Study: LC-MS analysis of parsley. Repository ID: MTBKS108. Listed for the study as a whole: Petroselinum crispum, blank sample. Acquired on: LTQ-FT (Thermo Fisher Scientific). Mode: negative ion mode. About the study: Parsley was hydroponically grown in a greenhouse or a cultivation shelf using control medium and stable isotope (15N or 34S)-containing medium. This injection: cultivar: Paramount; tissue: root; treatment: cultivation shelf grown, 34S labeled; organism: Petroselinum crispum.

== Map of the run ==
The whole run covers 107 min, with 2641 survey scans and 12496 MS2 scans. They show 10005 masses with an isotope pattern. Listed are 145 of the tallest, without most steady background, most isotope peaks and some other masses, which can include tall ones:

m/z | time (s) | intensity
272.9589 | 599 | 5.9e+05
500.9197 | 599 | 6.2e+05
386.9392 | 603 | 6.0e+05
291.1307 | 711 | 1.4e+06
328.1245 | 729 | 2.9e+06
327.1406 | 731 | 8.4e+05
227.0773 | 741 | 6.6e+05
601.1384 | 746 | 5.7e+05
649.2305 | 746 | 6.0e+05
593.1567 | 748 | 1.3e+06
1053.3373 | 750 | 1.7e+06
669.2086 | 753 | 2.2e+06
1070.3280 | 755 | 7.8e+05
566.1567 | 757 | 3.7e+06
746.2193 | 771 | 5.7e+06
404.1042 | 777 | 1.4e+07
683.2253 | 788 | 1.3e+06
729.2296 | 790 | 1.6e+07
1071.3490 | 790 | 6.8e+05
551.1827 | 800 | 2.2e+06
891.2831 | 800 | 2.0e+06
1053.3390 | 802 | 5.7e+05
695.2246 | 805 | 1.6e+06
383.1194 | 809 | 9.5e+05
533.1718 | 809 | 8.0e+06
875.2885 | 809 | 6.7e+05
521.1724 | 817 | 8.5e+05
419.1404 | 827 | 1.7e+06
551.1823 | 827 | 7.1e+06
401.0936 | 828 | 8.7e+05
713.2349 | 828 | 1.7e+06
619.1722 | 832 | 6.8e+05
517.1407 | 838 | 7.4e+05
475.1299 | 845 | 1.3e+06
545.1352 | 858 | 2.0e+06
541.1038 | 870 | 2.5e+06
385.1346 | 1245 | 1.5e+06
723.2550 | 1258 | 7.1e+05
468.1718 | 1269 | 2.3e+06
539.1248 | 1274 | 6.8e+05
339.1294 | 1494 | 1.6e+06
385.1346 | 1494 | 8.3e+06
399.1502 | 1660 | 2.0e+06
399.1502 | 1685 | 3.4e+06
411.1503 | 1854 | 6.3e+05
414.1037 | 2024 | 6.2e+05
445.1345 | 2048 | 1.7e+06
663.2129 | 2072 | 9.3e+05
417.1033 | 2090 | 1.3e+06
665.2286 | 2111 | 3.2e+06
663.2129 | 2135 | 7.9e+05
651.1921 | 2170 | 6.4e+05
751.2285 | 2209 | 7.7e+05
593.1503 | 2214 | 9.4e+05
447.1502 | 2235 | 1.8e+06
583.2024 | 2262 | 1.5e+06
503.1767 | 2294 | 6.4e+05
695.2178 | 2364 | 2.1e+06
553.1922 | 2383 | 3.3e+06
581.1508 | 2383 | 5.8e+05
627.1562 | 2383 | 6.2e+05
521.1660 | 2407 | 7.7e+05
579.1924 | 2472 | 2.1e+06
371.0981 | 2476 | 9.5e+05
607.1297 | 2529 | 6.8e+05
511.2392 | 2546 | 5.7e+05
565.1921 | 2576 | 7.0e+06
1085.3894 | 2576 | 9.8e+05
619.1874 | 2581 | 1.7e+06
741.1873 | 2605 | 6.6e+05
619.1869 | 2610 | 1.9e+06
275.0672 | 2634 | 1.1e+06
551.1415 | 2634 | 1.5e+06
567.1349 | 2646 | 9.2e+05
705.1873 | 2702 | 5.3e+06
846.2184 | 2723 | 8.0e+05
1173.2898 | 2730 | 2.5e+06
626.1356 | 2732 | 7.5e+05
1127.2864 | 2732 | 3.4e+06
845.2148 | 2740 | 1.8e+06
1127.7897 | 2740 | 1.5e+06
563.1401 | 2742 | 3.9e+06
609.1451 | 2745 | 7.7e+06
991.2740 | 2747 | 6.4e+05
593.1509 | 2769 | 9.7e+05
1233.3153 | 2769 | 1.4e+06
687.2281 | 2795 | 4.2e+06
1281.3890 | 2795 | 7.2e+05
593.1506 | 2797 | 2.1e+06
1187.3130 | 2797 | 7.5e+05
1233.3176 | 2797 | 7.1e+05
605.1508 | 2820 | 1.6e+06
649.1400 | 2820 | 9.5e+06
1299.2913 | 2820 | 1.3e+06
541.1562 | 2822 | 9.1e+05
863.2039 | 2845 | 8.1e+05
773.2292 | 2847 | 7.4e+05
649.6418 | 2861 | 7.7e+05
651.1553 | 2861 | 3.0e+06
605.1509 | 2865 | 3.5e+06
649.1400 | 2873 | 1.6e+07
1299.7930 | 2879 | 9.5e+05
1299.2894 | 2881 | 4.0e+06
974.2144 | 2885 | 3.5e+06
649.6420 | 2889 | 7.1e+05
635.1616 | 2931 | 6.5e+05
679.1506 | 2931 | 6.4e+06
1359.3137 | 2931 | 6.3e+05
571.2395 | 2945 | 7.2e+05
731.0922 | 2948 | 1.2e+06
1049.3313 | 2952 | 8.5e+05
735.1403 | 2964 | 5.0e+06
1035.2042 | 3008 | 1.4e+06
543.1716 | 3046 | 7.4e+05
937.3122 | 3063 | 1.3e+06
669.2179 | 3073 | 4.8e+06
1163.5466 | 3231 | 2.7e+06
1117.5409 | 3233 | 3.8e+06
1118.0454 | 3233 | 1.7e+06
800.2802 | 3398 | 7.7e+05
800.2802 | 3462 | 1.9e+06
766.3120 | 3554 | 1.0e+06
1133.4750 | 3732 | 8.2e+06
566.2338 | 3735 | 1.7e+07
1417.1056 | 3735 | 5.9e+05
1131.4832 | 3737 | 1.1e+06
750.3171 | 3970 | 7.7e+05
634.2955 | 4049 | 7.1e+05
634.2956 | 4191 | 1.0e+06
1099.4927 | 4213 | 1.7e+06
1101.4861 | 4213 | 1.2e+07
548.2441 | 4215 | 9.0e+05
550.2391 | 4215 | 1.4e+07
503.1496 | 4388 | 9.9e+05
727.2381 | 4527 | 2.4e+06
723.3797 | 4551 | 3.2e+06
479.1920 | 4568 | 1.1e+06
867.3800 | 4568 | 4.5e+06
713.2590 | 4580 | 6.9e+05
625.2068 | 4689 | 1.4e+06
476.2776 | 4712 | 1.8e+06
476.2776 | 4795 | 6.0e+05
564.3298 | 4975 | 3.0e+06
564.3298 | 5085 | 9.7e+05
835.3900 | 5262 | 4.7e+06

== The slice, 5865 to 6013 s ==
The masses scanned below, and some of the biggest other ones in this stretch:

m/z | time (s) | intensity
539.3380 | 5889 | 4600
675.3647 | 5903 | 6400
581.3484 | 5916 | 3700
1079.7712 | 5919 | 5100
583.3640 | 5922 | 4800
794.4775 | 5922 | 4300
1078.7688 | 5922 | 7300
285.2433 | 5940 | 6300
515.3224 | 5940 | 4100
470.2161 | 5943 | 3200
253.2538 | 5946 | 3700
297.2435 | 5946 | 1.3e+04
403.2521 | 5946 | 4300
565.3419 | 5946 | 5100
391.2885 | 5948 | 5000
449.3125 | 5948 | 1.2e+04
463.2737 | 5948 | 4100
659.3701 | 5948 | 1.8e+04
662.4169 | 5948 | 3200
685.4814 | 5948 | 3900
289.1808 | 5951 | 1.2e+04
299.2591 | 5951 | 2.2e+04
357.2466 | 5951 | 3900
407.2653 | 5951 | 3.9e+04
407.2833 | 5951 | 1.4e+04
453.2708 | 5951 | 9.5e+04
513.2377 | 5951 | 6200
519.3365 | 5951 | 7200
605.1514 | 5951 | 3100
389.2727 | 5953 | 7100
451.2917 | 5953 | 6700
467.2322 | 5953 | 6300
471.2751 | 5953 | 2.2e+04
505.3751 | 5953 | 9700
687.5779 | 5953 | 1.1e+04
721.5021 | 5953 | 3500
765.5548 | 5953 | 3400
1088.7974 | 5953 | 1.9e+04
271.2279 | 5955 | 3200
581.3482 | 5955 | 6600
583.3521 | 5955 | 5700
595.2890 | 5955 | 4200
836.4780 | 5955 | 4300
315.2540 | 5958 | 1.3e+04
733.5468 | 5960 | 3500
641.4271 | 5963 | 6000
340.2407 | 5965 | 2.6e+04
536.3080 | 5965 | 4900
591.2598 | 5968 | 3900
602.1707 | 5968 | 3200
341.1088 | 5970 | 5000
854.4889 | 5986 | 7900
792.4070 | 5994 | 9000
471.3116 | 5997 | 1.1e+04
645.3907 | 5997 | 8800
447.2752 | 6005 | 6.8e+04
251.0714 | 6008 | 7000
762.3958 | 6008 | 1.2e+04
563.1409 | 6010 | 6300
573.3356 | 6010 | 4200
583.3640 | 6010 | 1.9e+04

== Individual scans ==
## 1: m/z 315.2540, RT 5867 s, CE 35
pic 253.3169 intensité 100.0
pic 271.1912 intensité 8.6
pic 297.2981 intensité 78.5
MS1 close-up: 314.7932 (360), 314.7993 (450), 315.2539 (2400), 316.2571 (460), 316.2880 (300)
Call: Ion formula probably C18H35O4-. Much of the strong signal is not assigned to this ion.

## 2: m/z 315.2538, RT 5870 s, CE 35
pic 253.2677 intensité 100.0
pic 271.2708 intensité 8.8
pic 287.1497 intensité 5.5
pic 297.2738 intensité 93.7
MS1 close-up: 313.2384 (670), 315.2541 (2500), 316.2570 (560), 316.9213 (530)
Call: Ion formula probably C18H35O4-. Much of the strong signal is not assigned to this ion.

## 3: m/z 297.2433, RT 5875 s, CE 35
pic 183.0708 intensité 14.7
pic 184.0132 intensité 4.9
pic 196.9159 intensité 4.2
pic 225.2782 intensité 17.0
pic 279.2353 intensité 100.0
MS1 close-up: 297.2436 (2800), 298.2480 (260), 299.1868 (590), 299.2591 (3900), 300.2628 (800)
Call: Ion formula probably C18H33O3-.

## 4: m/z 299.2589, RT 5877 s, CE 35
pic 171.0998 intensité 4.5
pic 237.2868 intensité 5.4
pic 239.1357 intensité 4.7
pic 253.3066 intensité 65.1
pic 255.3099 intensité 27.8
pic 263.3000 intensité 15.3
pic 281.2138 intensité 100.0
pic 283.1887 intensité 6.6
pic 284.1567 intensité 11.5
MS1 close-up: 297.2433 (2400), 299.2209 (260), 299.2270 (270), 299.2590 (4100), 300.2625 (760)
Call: Ion formula probably C18H35O3-. Much of the strong signal is not assigned to this ion.

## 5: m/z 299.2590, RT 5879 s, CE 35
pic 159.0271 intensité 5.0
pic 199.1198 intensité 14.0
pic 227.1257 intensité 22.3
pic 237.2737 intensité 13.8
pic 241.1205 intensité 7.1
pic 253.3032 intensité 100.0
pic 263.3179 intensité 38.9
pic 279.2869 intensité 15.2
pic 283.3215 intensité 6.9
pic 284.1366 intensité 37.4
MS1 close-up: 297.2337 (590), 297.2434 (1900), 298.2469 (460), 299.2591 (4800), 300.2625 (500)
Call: Ion formula probably C18H35O3-. Much of the strong signal is not assigned to this ion.

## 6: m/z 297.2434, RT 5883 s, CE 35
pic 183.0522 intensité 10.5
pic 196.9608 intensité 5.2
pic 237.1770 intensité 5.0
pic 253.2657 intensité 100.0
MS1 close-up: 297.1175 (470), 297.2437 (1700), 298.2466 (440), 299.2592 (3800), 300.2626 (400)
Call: Ion formula probably C18H33O3-. Much of the strong signal is not assigned to this ion.

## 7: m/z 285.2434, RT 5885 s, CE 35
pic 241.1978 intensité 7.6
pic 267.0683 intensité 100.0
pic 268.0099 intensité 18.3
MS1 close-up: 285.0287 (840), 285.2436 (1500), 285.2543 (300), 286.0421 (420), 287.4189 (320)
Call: Ion formula probably C17H33O3-. Much of the strong signal is not assigned to this ion. The spectrum may be mixed.

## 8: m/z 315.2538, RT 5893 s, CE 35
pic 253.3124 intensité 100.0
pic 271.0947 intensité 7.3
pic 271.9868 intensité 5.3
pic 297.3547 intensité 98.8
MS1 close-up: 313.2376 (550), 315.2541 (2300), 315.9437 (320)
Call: Ion formula probably C18H35O4-. Much of the strong signal is not assigned to this ion.

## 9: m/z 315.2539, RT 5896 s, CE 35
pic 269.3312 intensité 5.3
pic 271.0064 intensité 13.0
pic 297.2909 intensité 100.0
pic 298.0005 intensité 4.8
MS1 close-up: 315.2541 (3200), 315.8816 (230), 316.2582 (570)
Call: Ion formula probably C18H35O4-. Much of the strong signal is not assigned to this ion.

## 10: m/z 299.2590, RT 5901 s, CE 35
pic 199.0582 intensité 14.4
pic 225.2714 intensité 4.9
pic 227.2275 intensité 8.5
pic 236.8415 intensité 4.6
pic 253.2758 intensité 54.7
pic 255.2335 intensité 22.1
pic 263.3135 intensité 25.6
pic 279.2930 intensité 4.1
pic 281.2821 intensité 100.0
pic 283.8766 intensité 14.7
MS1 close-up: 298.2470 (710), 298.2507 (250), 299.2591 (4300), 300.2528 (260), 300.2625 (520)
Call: Ion formula probably C18H35O3-. Much of the strong signal is not assigned to this ion.

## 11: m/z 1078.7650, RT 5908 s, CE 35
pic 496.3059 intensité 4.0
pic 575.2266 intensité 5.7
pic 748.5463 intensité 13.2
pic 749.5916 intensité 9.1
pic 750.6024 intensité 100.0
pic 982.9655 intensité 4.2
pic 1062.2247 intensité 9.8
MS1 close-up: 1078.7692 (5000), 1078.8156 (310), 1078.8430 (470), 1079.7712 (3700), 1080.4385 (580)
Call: Tentatively the lipid PS 53:5 (C59H106NO10P, [M+CH3COO]-). This scan alone may not settle the call. Confidence 0.66.
Peaks: m/z 749.5916 C45H81O8-; m/z 748.5463 C44H76O9-•

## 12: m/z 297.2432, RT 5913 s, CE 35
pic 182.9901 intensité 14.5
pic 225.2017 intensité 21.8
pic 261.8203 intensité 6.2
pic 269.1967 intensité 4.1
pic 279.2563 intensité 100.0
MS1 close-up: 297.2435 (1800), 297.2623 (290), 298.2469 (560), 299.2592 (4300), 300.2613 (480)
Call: Ion formula probably C18H33O3-. Much of the strong signal is not assigned to this ion.

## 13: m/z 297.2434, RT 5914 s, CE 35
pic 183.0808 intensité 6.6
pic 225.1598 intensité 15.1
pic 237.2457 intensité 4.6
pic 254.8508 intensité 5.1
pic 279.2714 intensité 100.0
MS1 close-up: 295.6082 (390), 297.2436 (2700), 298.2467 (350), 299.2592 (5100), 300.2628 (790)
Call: Ion formula probably C18H33O3-. Much of the strong signal is not assigned to this ion.

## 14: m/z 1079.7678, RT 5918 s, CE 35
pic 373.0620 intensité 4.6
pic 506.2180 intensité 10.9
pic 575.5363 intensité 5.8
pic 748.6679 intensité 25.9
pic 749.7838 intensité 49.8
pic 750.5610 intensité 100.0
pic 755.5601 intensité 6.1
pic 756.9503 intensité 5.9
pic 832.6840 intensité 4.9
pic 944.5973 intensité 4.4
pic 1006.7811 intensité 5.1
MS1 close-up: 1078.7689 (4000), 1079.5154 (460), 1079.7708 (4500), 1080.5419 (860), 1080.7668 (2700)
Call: Ion formula probably C61H109NO12P-. What was isolated is the M+1 isotope of that ion.

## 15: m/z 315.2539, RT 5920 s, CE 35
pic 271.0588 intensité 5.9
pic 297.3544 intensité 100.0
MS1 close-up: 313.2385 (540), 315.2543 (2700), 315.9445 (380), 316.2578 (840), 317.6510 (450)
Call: Ion formula probably C18H35O4-. Much of the strong signal is not assigned to this ion.

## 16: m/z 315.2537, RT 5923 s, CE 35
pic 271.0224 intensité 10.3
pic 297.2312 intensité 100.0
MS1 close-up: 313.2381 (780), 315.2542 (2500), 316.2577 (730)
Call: Ion formula probably C18H35O4-. Much of the strong signal is not assigned to this ion.

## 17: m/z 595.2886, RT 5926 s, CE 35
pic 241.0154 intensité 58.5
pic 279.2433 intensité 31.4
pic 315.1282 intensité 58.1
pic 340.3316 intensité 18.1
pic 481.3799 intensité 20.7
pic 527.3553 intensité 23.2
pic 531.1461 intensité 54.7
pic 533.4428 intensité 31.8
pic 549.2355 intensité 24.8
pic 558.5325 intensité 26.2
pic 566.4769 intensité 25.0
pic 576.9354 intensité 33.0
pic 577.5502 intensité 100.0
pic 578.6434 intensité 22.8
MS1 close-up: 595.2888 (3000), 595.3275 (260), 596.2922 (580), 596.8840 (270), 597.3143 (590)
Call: Ion formula probably C27H48O12P-. Much of the strong signal is not assigned to this ion.

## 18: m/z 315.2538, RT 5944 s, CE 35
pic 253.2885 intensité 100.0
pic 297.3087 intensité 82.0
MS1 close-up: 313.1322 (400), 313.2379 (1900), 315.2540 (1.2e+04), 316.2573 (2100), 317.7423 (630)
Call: Ion formula probably C18H35O4-. Much of the strong signal is not assigned to this ion.

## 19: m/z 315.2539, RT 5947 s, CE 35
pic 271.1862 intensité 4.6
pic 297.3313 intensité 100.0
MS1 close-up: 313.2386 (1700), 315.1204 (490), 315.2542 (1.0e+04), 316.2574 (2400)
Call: Ion formula probably C18H35O4-. Much of the strong signal is not assigned to this ion.

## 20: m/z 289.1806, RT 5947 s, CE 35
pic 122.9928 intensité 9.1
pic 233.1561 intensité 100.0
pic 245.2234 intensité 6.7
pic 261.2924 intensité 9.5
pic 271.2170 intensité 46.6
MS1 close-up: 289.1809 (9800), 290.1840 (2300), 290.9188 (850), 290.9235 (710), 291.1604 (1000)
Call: Ion formula probably C18H25O3-.

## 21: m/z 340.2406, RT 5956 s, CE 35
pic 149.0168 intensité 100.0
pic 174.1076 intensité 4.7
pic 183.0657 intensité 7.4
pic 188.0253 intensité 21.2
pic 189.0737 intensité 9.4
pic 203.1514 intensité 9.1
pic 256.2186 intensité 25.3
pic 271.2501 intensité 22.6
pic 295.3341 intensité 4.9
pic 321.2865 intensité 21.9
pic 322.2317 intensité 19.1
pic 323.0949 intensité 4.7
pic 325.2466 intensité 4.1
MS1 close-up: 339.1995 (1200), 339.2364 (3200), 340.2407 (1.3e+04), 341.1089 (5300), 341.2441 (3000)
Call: Candidate ion formulas, none certain: C19H35NO2P-, score 0.52. Top candidate: [M-H]- of C19H36NO2P.

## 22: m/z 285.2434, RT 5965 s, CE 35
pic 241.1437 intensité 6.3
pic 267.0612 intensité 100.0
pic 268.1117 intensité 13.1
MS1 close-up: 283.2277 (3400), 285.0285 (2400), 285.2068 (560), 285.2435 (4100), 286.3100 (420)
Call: Ion formula probably C17H33O3-. Much of the strong signal is not assigned to this ion.

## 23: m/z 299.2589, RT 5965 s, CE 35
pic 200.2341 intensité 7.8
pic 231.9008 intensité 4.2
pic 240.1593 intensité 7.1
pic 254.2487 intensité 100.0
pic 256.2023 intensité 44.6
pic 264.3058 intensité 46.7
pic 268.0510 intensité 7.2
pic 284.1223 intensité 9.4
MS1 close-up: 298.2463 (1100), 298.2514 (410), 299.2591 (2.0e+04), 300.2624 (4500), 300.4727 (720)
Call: Ion formula probably C18H35O3-. Much of the strong signal is not assigned to this ion.

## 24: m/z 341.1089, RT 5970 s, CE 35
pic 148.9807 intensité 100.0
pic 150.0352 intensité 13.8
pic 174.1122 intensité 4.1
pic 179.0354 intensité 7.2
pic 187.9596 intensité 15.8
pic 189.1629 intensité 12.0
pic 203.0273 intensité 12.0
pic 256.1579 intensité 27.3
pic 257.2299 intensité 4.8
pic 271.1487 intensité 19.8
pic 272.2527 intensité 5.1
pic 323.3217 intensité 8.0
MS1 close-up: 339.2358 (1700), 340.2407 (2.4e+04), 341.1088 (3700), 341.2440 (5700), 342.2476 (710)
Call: Candidate ion formulas, none certain: C16H22ClN2O2S-, score 0.38. The spectrum may be mixed.

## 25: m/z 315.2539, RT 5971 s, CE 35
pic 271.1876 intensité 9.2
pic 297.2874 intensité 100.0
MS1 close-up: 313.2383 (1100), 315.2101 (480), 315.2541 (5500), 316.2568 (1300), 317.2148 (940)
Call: Ion formula probably C18H35O4-. Much of the strong signal is not assigned to this ion.

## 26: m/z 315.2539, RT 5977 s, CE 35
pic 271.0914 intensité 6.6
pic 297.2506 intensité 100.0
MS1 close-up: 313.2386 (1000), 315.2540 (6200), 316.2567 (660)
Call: Ion formula probably C18H35O4-. Much of the strong signal is not assigned to this ion.

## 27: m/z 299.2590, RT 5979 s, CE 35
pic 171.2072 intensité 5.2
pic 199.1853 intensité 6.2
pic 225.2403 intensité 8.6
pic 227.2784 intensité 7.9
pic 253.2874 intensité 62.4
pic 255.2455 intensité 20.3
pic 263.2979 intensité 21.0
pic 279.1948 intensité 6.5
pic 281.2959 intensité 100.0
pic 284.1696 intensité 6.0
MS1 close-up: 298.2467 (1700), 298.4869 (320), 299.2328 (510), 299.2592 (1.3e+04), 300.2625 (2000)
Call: Ion formula probably C18H35O3-. Much of the strong signal is not assigned to this ion.

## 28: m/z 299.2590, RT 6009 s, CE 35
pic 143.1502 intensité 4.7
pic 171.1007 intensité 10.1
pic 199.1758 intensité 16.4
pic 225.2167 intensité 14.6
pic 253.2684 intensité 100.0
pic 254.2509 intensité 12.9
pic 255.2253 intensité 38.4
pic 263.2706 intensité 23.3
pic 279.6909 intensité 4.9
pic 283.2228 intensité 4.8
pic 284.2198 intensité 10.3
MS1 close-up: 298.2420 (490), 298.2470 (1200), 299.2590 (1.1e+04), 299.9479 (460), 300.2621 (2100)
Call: Ion formula probably C18H35O3-. Much of the strong signal is not assigned to this ion.

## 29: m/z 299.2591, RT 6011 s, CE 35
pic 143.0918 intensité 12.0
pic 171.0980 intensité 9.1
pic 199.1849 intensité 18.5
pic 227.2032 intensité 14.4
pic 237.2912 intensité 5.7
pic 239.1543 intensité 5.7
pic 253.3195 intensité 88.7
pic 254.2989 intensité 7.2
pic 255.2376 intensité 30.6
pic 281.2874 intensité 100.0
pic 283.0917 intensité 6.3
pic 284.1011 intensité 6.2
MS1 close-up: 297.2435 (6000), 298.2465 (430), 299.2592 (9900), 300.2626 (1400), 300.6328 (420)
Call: Ion formula probably C18H35O3-. This scan alone may not settle the call. Much of the strong signal is not assigned to this ion.

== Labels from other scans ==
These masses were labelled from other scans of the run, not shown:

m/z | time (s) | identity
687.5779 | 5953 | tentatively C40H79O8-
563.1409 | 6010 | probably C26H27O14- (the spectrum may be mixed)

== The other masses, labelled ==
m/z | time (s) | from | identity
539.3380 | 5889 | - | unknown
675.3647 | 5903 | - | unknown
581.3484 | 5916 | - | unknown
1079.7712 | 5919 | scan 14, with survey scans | probably an isotope peak of 1078.7688
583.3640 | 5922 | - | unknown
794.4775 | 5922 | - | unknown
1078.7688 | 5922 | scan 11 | tentatively PS 53:5, C59H106NO10P [M+CH3COO]-
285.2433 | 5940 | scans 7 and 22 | tentatively C17H33O3- (the spectrum may be mixed)
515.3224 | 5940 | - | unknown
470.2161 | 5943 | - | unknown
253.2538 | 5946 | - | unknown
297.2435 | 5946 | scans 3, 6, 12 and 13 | tentatively C18H33O3-
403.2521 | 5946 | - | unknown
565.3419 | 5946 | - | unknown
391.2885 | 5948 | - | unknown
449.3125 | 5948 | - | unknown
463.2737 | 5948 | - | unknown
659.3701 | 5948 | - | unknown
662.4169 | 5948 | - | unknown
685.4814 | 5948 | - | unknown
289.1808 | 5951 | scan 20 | tentatively C18H25O3-
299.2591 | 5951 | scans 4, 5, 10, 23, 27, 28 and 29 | tentatively C18H35O3- (the spectrum may be mixed)
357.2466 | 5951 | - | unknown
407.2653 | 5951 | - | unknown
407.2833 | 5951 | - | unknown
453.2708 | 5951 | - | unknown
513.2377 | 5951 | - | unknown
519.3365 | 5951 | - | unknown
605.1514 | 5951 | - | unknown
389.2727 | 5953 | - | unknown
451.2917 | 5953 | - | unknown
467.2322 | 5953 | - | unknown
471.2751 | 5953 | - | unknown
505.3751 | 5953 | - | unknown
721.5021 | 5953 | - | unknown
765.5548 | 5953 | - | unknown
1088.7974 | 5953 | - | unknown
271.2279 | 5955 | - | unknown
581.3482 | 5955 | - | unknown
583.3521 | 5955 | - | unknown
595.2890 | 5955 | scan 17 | tentatively C27H48O12P- (the spectrum may be mixed)
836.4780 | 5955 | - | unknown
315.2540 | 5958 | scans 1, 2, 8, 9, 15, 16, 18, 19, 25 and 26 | tentatively C18H35O4- (the spectrum may be mixed)
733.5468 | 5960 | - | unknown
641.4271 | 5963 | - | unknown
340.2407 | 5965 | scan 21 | unknown
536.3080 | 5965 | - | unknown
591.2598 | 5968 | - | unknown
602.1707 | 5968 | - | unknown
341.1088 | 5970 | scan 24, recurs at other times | unknown (perhaps background, or a peak's tail)
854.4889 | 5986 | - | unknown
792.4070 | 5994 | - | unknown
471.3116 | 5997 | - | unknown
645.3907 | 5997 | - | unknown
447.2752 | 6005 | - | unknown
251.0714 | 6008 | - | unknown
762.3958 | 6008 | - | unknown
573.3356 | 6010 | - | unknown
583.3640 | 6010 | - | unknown